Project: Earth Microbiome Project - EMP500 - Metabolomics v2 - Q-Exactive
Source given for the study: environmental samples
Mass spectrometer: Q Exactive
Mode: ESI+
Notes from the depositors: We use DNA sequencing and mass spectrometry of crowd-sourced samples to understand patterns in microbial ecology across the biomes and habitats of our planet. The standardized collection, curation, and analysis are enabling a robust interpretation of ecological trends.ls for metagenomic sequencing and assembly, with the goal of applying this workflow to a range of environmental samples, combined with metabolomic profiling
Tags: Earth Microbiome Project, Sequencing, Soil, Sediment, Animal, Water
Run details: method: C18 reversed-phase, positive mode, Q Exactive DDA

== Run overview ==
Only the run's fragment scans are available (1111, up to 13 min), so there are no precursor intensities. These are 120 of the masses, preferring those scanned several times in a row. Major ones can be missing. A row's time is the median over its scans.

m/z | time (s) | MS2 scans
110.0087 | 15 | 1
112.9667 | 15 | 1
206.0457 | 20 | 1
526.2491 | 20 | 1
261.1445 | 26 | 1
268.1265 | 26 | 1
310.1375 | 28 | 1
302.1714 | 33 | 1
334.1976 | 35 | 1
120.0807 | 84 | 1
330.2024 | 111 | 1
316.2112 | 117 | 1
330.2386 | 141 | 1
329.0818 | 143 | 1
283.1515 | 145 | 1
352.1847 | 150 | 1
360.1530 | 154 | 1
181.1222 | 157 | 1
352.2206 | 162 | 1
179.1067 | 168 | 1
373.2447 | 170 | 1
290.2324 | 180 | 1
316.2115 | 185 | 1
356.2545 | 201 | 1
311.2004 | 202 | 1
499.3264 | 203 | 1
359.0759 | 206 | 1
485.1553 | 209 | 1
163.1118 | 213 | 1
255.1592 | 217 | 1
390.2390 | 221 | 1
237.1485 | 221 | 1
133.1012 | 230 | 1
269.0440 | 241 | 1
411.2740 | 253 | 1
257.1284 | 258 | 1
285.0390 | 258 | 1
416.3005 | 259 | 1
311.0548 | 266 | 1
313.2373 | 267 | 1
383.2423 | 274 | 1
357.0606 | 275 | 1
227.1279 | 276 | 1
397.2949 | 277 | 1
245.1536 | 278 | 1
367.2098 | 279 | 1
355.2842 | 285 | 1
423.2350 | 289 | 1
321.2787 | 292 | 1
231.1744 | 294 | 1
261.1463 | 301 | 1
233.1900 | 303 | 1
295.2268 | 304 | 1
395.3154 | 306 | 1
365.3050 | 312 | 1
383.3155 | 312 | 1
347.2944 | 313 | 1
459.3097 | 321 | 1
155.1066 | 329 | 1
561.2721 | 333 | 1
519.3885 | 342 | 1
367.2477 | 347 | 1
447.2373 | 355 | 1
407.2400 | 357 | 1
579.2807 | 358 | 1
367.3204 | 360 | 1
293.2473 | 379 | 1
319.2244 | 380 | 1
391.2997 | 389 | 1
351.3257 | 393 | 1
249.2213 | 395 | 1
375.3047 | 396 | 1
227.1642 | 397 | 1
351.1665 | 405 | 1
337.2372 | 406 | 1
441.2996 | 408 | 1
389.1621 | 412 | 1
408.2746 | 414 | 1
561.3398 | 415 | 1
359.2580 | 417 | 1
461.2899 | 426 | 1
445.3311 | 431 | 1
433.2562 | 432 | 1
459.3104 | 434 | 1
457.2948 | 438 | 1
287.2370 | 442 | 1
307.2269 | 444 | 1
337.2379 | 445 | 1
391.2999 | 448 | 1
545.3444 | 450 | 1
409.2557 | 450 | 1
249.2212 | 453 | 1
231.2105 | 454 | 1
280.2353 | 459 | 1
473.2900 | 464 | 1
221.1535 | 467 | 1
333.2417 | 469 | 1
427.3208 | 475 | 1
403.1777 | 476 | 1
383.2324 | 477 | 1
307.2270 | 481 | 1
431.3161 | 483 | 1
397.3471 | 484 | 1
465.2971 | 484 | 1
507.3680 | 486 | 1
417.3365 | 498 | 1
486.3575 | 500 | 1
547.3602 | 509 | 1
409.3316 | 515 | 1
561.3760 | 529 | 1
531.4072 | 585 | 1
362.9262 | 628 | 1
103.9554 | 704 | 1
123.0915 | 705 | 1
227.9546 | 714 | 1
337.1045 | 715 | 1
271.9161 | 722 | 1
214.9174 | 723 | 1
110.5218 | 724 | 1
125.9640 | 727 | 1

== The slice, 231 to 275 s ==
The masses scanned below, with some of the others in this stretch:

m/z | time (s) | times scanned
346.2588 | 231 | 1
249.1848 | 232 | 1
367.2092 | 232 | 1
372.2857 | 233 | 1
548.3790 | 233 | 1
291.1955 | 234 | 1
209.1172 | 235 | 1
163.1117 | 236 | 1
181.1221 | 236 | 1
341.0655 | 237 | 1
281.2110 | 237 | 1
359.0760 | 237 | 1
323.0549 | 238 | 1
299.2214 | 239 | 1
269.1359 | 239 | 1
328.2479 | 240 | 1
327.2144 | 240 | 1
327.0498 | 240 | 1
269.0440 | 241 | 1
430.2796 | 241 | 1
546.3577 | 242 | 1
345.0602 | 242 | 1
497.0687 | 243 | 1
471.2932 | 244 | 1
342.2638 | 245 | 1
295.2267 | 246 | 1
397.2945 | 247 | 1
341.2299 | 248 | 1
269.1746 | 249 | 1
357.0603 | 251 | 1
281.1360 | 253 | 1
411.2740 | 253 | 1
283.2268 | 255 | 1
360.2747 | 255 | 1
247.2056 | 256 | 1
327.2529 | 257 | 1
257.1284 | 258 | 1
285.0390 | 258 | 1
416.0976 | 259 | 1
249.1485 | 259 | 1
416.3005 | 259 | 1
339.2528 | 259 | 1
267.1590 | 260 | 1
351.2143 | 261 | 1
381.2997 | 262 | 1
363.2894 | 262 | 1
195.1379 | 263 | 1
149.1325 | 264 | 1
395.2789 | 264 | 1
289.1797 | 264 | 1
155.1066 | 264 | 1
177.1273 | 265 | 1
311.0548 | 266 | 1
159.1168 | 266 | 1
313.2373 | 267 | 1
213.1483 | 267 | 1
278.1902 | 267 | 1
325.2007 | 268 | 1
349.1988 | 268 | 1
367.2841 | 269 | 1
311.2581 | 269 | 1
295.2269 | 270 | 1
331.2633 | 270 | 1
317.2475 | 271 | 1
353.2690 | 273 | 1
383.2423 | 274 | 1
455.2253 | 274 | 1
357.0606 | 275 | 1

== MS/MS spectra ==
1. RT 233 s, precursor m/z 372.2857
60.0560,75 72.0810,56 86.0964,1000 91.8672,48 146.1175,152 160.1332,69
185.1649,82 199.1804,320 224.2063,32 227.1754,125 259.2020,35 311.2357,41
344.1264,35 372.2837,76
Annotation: Ion C19H38N3O4+, likely [M+H]+ of C19H37N3O4; structure open. Estimated probability 0.97.
Fragment ions: m/z 372.2837 C19H38N3O4+ precursor; m/z 227.1754 C12H23N2O2+; m/z 199.1804 C11H23N2O+; m/z 185.1649 C10H21N2O+; m/z 160.1332 C8H18NO2+; m/z 146.1175 C7H16NO2+; m/z 86.0964 C5H12N+; m/z 72.0810 C4H10N+

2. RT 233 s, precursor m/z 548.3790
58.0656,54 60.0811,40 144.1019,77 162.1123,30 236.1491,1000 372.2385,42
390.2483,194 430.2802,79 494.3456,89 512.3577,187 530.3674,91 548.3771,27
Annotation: Ion C28H54NO9+, likely [M+H]+ of C28H53NO9; structure open. Estimated probability 0.96.
Fragment ions: m/z 548.3771 C28H54NO9+ precursor; m/z 530.3674 C28H52NO8+ (H2O lost); m/z 512.3577 C28H50NO7+ (2 H2O lost); m/z 430.2802 C22H40NO7+; m/z 390.2483 C19H36NO7+; m/z 372.2385 C19H34NO6+; m/z 236.1491 C10H22NO5+; m/z 144.1019 C7H14NO2+; m/z 60.0811 C3H10N+; m/z 58.0656 C3H8N+

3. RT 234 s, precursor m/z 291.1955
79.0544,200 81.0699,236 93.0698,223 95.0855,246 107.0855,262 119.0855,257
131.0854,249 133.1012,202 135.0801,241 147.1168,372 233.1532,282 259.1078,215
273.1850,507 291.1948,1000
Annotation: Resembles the [M+H-H2O]+ spectrum of FA 18:4;O (m/z 275.2006); the precursor differs by +O. That gives C18H27O3+. Most simply an extra oxygen (hydroxylated or oxidized form), position undetermined. The formula is firmer than the structure.
Fragment ions: m/z 291.1948 C18H27O3+ precursor; m/z 273.1850 C18H25O2+ (H2O lost); m/z 135.0801 C9H11O+; m/z 119.0855 C9H11+; m/z 107.0855 C8H11+; m/z 95.0855 C7H11+; m/z 93.0698 C7H9+; m/z 81.0699 C6H9+; m/z 79.0544 C6H7+

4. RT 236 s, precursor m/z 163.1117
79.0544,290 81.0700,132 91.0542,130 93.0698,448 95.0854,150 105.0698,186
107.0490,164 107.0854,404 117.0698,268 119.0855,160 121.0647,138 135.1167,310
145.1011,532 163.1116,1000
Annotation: Level 3: related to the [M+H-2H2O]+ ion of Dihydrojasmonic Acid, CCCCCC1C(=O)CCC1CC(=O)O, with -CH2 (-14.0157 Da). Ion formula C11H15O+. The scaffold is a hypothesis.
Fragment ions: m/z 163.1116 C11H15O+ precursor; m/z 121.0647 C8H9O+ (C3H6 lost); m/z 119.0855 C9H11+ (C2H4O lost); m/z 117.0698 C9H9+ (C2H6O lost); m/z 107.0854 C8H11+ (C3H4O lost); m/z 107.0490 C7H7O+ (C4H8 lost); m/z 105.0698 C8H9+ (C3H6O lost); m/z 95.0854 C7H11+ (C4H4O lost); m/z 93.0698 C7H9+ (C4H6O lost); m/z 91.0542 C7H7+ (C4H8O lost); m/z 81.0700 C6H9+ (C5H6O lost); m/z 79.0544 C6H7+ (C5H8O lost)

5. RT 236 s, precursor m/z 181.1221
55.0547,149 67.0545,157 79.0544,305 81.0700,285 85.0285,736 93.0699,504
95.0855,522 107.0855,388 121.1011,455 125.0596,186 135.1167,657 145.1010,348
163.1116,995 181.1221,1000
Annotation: C11H16O2, [M+H]+: Dihydroactinidiolide or an isomer (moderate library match). CC1(C)CCCC2(C)OC(=O)C=C12. Compound class: Benzofurans.
Fragment ions: m/z 181.1221 C11H17O2+ precursor; m/z 163.1116 C11H15O+ (H2O lost); m/z 125.0596 C7H9O2+ (C4H8 lost); m/z 107.0855 C8H11+ (C3H6O2 lost); m/z 95.0855 C7H11+ (C4H6O2 lost); m/z 93.0699 C7H9+ (C4H8O2 lost); m/z 81.0700 C6H9+; m/z 79.0544 C6H7+; m/z 67.0545 C5H7+; m/z 55.0547 C4H7+

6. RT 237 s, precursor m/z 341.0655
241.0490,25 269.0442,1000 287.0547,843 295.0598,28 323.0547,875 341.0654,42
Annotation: The ion is C18H13O7+. Estimated probability 1.00.
Fragment ions: m/z 341.0654 C18H13O7+ precursor; m/z 323.0547 C18H11O6+ (H2O lost); m/z 287.0547 C15H11O6+ (C3H2O lost); m/z 269.0442 C15H9O5+ (C3H4O2 lost)

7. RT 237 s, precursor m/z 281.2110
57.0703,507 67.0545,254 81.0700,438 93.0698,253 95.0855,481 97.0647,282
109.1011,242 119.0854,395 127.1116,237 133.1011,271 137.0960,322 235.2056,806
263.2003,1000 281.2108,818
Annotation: The ion is C17H29O3+. Estimated probability 1.00.
Fragment ions: m/z 281.2108 C17H29O3+ precursor; m/z 263.2003 C17H27O2+ (H2O lost); m/z 235.2056 C16H27O+ (CH2O2 lost); m/z 137.0960 C9H13O+; m/z 127.1116 C8H15O+; m/z 119.0854 C9H11+; m/z 109.1011 C8H13+; m/z 97.0647 C6H9O+; m/z 95.0855 C7H11+; m/z 93.0698 C7H9+; m/z 81.0700 C6H9+; m/z 67.0545 C5H7+; m/z 57.0703 C4H9+

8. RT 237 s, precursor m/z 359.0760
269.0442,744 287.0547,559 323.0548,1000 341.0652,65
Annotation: The ion is C18H15O8+. Estimated probability 1.00.
Fragment ions: m/z 341.0652 C18H13O7+ (H2O lost); m/z 323.0548 C18H11O6+ (2 H2O lost); m/z 287.0547 C15H11O6+ (C3H4O2 lost); m/z 269.0442 C15H9O5+ (C3H6O3 lost)

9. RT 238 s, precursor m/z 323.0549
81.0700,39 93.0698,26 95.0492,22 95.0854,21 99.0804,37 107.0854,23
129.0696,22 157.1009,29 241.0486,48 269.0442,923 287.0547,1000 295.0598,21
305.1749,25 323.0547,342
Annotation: The ion is C18H11O6+.

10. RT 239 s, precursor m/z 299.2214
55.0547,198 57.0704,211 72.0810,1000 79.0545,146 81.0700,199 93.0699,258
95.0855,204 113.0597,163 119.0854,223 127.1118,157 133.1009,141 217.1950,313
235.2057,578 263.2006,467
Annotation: The ion is C17H31O4+. Estimated probability 1.00.
Fragment ions: m/z 263.2006 C17H27O2+ (2 H2O lost); m/z 235.2057 C16H27O+ (CH2O2 + H2O lost); m/z 217.1950 C16H25+; m/z 127.1118 C8H15O+; m/z 119.0854 C9H11+; m/z 113.0597 C6H9O2+; m/z 95.0855 C7H11+; m/z 93.0699 C7H9+; m/z 81.0700 C6H9+; m/z 79.0545 C6H7+; m/z 57.0704 C4H9+; m/z 55.0547 C4H7+

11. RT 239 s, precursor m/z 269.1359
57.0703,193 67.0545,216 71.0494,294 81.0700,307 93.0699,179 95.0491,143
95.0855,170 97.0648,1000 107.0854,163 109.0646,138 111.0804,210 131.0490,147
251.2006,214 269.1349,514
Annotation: The ion is C12H22NaO5+. Another ion of the same compound would help confirm this. Estimated probability 0.93.
Fragment ions: m/z 269.1349 C12H22NaO5+ precursor; m/z 131.0490 C9H7O+; m/z 111.0804 C7H11O+; m/z 109.0646 C7H9O+; m/z 107.0854 C8H11+; m/z 97.0648 C6H9O+; m/z 95.0855 C7H11+; m/z 95.0491 C6H7O+; m/z 93.0699 C7H9+; m/z 81.0700 C6H9+; m/z 71.0494 C4H7O+; m/z 67.0545 C5H7+; m/z 57.0703 C4H9+

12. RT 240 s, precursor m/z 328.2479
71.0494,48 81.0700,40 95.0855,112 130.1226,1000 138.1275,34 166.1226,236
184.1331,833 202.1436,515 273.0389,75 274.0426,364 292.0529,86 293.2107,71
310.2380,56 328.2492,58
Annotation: The ion is C18H34NO4+. Estimated probability 0.98.
Fragment ions: m/z 328.2492 C18H34NO4+ precursor; m/z 310.2380 C18H32NO3+ (H2O lost); m/z 293.2107 C18H29O3+ (H2O + NH3 lost); m/z 202.1436 C10H20NO3+; m/z 184.1331 C10H18NO2+; m/z 166.1226 C10H16NO+; m/z 130.1226 C7H16NO+; m/z 95.0855 C7H11+; m/z 81.0700 C6H9+; m/z 71.0494 C4H7O+

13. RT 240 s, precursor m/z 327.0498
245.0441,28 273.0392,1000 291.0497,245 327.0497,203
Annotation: The ion is C17H11O7+. Another ion of the same compound would help confirm this. Estimated probability 0.94.
Fragment ions: m/z 327.0497 C17H11O7+ precursor; m/z 273.0392 C14H9O6+ (C3H2O lost)

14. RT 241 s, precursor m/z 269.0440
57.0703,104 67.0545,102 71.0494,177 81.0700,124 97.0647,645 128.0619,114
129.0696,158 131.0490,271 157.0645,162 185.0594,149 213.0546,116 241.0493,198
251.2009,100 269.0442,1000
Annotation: Neutral losses: CO to 241.0493. Ranked ion formulas (unconfirmed): C15H9O5+ 0.77. If right, neutral C15H8O5, [M+H]+. Assuming C15H9O5+: assigned product ions: 241.0493 C14H9O4+, 213.0546 C13H9O3+, 185.0594 C12H9O2+. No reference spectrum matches.

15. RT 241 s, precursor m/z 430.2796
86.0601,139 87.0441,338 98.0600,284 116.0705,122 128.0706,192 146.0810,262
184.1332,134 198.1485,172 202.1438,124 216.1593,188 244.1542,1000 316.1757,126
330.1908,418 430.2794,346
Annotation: Best ion formula, uncertain: C22H40NO7+. Estimated probability 0.89.
Fragment ions: m/z 430.2794 C22H40NO7+ precursor; m/z 330.1908 C16H28NO6+; m/z 316.1757 C15H26NO6+; m/z 244.1542 C12H22NO4+; m/z 216.1593 C11H22NO3+; m/z 202.1438 C10H20NO3+; m/z 198.1485 C11H20NO2+; m/z 184.1332 C10H18NO2+; m/z 146.0810 C6H12NO3+; m/z 128.0706 C6H10NO2+; m/z 116.0705 C5H10NO2+; m/z 98.0600 C5H8NO+; m/z 87.0441 C4H7O2+; m/z 86.0601 C4H8NO+

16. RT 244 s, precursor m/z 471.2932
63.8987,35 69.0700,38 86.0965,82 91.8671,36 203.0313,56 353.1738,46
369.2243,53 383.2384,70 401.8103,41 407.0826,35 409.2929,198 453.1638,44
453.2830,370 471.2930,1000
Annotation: Neutral losses: H2O to 453.2830. Small ions: 86.0965 C5H12N+, 69.0700 C5H9+. Possible markers: 86.0965 (leucine or isoleucine immonium). No formula scored well. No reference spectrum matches.

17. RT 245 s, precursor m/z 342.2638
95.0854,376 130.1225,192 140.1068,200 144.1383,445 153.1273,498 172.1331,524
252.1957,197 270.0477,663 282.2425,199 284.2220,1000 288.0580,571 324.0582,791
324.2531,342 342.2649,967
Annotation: Best ion formula, uncertain: C19H36NO4+. The call may need more than this one scan. Estimated probability 0.66.
Fragment ions: m/z 342.2649 C19H36NO4+ precursor; m/z 324.2531 C19H34NO3+ (H2O lost); m/z 284.2220 C16H30NO3+ (C3H6O lost); m/z 282.2425 C17H32NO2+ (C2H4O2 lost); m/z 252.1957 C15H26NO2+ (C4H10O2 lost); m/z 172.1331 C9H18NO2+; m/z 153.1273 C10H17O+; m/z 95.0854 C7H11+

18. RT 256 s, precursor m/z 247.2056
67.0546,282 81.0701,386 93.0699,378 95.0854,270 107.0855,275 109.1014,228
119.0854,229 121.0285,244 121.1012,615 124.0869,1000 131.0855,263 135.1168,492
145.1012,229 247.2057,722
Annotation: The ion is C17H27O+. Estimated probability 1.00.
Fragment ions: m/z 247.2057 C17H27O+ precursor; m/z 119.0854 C9H11+; m/z 109.1014 C8H13+; m/z 107.0855 C8H11+; m/z 95.0854 C7H11+; m/z 93.0699 C7H9+; m/z 81.0701 C6H9+; m/z 67.0546 C5H7+

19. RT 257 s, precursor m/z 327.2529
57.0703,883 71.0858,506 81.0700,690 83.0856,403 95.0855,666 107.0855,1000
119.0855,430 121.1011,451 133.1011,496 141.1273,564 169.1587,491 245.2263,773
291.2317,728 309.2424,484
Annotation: Ion C19H35O4+, likely [M+H]+ of C19H34O4; structure open. Estimated probability 0.78.
Fragment ions: m/z 309.2424 C19H33O3+ (H2O lost); m/z 291.2317 C19H31O2+ (2 H2O lost); m/z 245.2263 C18H29+; m/z 169.1587 C11H21O+; m/z 141.1273 C9H17O+; m/z 119.0855 C9H11+; m/z 107.0855 C8H11+; m/z 95.0855 C7H11+; m/z 83.0856 C6H11+; m/z 81.0700 C6H9+; m/z 71.0858 C5H11+; m/z 57.0703 C4H9+

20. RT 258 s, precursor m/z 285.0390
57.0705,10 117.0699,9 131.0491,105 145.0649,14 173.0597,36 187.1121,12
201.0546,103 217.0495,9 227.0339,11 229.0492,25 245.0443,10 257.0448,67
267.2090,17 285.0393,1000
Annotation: Neutral losses: CO to 257.0448. Ranked ion formulas (unconfirmed): C15H9O6+ 0.76. If right, neutral C15H8O6, [M+H]+. Assuming C15H9O6+: fragments: 257.0448 C14H9O5+, 229.0492 C13H9O4+, 227.0339 C13H7O4+, 201.0546 C12H9O3+. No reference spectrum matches.

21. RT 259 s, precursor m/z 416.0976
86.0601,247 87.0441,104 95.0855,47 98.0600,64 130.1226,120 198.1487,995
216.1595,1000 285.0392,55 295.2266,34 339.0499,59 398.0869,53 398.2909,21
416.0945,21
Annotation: The ion is C20H18NO9+. This scan alone may not settle the call. Some main peaks are unassigned, so the spectrum may be mixed.

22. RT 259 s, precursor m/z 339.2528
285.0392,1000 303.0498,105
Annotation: Best ion formula, uncertain: C20H35O4+. Some main peaks are unassigned, so the spectrum may be mixed.

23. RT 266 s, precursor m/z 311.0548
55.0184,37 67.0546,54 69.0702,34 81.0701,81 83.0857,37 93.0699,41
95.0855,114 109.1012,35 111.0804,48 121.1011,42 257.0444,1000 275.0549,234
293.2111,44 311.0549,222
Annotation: Best ion formula, uncertain: C17H11O6+. Estimated probability 0.51.
Fragment ions: m/z 311.0549 C17H11O6+ precursor; m/z 257.0444 C14H9O5+ (C3H2O lost)

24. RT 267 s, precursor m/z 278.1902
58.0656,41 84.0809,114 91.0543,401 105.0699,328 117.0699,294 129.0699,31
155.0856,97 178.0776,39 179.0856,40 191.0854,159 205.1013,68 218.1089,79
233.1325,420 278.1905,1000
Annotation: Level 2: Amitriptyline | C20H23N | [M+H]+ | N(C)(C)CCC=C1c2ccccc2CCc2ccccc21 Regioisomers cannot be ruled out by MS2. Class: Benzenoids / Dibenzocycloheptenes.
Fragment ions: m/z 278.1905 C20H24N+ precursor; m/z 233.1325 C18H17+ (C2H7N lost); m/z 218.1089 C17H14+•; m/z 205.1013 C16H13+ (piece *C=C1c2ccccc2CCc2ccccc21); m/z 191.0854 C15H11+ (C5H13N lost); m/z 179.0856 C14H11+ (C6H13N lost); m/z 155.0856 C12H11+; m/z 129.0699 C10H9+; m/z 117.0699 C9H9+; m/z 105.0699 C8H9+; m/z 91.0543 C7H7+ benzyl/tropylium; m/z 84.0809 C5H10N+; m/z 58.0656 C3H8N+ dimethyliminium

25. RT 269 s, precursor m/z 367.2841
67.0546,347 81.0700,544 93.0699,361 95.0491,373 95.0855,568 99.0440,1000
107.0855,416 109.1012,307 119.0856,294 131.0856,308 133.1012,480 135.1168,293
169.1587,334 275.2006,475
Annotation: Likely the lipid FA 22:3;O2 (C22H38O4, [M+H]+). Estimated probability 0.77.
Fragment ions: m/z 169.1587 C11H21O+; m/z 119.0856 C9H11+; m/z 109.1012 C8H13+; m/z 107.0855 C8H11+; m/z 99.0440 C5H7O2+; m/z 95.0855 C7H11+; m/z 95.0491 C6H7O+; m/z 93.0699 C7H9+; m/z 81.0700 C6H9+; m/z 67.0546 C5H7+

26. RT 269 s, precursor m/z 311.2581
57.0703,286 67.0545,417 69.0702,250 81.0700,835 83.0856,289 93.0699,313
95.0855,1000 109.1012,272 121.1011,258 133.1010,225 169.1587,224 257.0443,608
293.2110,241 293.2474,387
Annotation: The ion is C19H35O3+. Estimated probability 0.99.
Fragment ions: m/z 293.2474 C19H33O2+ (H2O lost); m/z 169.1587 C11H21O+; m/z 109.1012 C8H13+; m/z 95.0855 C7H11+; m/z 93.0699 C7H9+; m/z 83.0856 C6H11+; m/z 81.0700 C6H9+; m/z 69.0702 C5H9+; m/z 67.0545 C5H7+; m/z 57.0703 C4H9+

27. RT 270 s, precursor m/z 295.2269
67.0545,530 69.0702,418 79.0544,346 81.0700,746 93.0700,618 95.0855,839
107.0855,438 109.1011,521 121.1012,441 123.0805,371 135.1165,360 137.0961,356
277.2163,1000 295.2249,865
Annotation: Lipid FA 18:3;O (C18H30O3, [M+H]+), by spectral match. Class: fatty acid.
Fragment ions: m/z 295.2249 C18H31O3+ precursor; m/z 277.2163 C18H29O2+ (H2O lost); m/z 137.0961 C9H13O+; m/z 123.0805 C8H11O+; m/z 109.1011 C8H13+; m/z 107.0855 C8H11+; m/z 95.0855 C7H11+; m/z 93.0700 C7H9+; m/z 81.0700 C6H9+; m/z 79.0544 C6H7+; m/z 69.0702 C5H9+; m/z 67.0545 C5H7+

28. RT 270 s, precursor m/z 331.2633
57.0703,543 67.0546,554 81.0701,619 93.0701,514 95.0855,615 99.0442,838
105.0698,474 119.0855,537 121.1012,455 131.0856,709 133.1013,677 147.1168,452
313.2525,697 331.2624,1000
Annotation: Comes out with scan 25, and the two masses fit one molecule, C22H38O4, as [M+H]+ there and [M+H-2H2O]+ here. So this ion is probably C22H35O2+.
Fragment ions: m/z 331.2624 C22H35O2+ precursor; m/z 313.2525 C22H33O+ (H2O lost); m/z 119.0855 C9H11+; m/z 105.0698 C8H9+; m/z 99.0442 C5H7O2+; m/z 95.0855 C7H11+; m/z 93.0701 C7H9+; m/z 81.0701 C6H9+; m/z 67.0546 C5H7+; m/z 57.0703 C4H9+

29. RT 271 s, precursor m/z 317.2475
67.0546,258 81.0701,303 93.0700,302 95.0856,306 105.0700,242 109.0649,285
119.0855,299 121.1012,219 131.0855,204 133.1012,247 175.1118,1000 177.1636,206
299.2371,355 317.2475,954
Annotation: The ion is C21H33O2+. Estimated probability 1.00.
Fragment ions: m/z 317.2475 C21H33O2+ precursor; m/z 299.2371 C21H31O+ (H2O lost); m/z 177.1636 C13H21+; m/z 175.1118 C12H15O+; m/z 119.0855 C9H11+; m/z 109.0649 C7H9O+; m/z 105.0700 C8H9+; m/z 95.0856 C7H11+; m/z 93.0700 C7H9+; m/z 81.0701 C6H9+; m/z 67.0546 C5H7+

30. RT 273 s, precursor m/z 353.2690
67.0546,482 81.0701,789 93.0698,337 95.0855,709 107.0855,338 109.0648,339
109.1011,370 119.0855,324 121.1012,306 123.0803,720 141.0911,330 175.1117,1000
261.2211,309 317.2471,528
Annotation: The ion is C21H37O4+. Estimated probability 0.98.
Fragment ions: m/z 317.2471 C21H33O2+ (2 H2O lost); m/z 261.2211 C18H29O+ (C3H8O3 lost); m/z 175.1117 C12H15O+; m/z 141.0911 C8H13O2+; m/z 123.0803 C8H11O+; m/z 119.0855 C9H11+; m/z 109.1011 C8H13+; m/z 109.0648 C7H9O+; m/z 107.0855 C8H11+; m/z 95.0855 C7H11+; m/z 93.0698 C7H9+; m/z 81.0701 C6H9+; m/z 67.0546 C5H7+

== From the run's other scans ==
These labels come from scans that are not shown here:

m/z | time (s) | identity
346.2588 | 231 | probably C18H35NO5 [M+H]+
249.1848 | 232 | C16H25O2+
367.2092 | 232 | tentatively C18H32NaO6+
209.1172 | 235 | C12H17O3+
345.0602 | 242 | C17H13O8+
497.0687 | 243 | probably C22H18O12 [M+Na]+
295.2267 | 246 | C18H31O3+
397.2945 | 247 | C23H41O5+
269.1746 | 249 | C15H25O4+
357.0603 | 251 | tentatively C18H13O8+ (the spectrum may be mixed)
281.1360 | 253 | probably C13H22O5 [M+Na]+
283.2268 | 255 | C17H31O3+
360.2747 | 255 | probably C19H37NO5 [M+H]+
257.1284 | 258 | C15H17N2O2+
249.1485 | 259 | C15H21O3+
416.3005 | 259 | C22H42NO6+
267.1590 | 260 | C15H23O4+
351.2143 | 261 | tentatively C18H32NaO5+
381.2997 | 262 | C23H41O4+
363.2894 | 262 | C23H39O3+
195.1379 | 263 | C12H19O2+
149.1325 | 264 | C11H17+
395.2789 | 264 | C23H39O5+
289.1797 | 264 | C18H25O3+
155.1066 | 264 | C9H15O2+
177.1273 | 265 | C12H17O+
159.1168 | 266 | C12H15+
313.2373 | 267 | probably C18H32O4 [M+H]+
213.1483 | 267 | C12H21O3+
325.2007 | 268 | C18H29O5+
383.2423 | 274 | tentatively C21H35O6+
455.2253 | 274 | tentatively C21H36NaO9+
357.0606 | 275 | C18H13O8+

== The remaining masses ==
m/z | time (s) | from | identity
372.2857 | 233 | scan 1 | probably C19H37N3O4 [M+H]+
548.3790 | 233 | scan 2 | probably C28H53NO9 [M+H]+
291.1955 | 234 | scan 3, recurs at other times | C18H27O3+ (perhaps background, or a peak's tail)
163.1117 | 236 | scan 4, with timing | probably [M+H-H2O]+ of the molecule that gives 181.1221 (tentatively Dihydroactinidiolide or an isomer)
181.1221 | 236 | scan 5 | tentatively Dihydroactinidiolide or an isomer, C11H16O2 [M+H]+
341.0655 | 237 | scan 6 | C18H13O7+
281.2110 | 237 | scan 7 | C17H29O3+
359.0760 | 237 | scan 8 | C18H15O8+
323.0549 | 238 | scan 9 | probably C18H11O6+
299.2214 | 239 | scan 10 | C17H31O4+
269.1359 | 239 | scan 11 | probably C12H22NaO5+
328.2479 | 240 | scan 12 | C18H34NO4+
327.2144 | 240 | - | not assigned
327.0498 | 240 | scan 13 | probably C17H11O7+
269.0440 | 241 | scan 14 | not assigned
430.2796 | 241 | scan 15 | tentatively C22H40NO7+
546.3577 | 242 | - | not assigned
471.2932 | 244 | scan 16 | not assigned
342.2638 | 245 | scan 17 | tentatively C19H36NO4+
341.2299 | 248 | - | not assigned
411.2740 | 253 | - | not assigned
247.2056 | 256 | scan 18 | C17H27O+
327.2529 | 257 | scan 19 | probably C19H34O4 [M+H]+
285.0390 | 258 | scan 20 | not assigned
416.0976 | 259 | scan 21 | probably C20H18NO9+ (the spectrum may be mixed)
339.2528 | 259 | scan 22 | tentatively C20H35O4+ (the spectrum may be mixed)
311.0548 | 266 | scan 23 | tentatively C17H11O6+
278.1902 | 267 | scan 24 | putatively Amitriptyline, C20H23N [M+H]+
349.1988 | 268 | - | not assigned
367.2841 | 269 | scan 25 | likely FA 22:3;O2, C22H38O4 [M+H]+
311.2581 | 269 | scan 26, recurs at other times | C19H35O3+ (perhaps background, or a peak's tail)
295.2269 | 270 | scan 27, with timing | putatively FA 18:3;O, C18H30O3 [M+H]+, though it may just be [M+H-H2O]+ of the molecule that gives 313.2373 (C18H32O4)
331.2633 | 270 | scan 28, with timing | probably [M+H-2H2O]+ of the molecule that gives 367.2841 (likely FA 22:3;O2)
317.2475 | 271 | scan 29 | C21H33O2+
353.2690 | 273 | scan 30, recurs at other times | C21H37O4+ (perhaps background, or a peak's tail)

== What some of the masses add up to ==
- At 236 s, 2 masses probably come from one molecule, tentatively Dihydroactinidiolide or an isomer (C11H16O2): 181.1221 [M+H]+ and 163.1117 [M+H-H2O]+.
- At 269 s, 2 masses probably come from one molecule, likely FA 22:3;O2 (C22H38O4): 367.2841 [M+H]+ and 331.2633 [M+H-2H2O]+.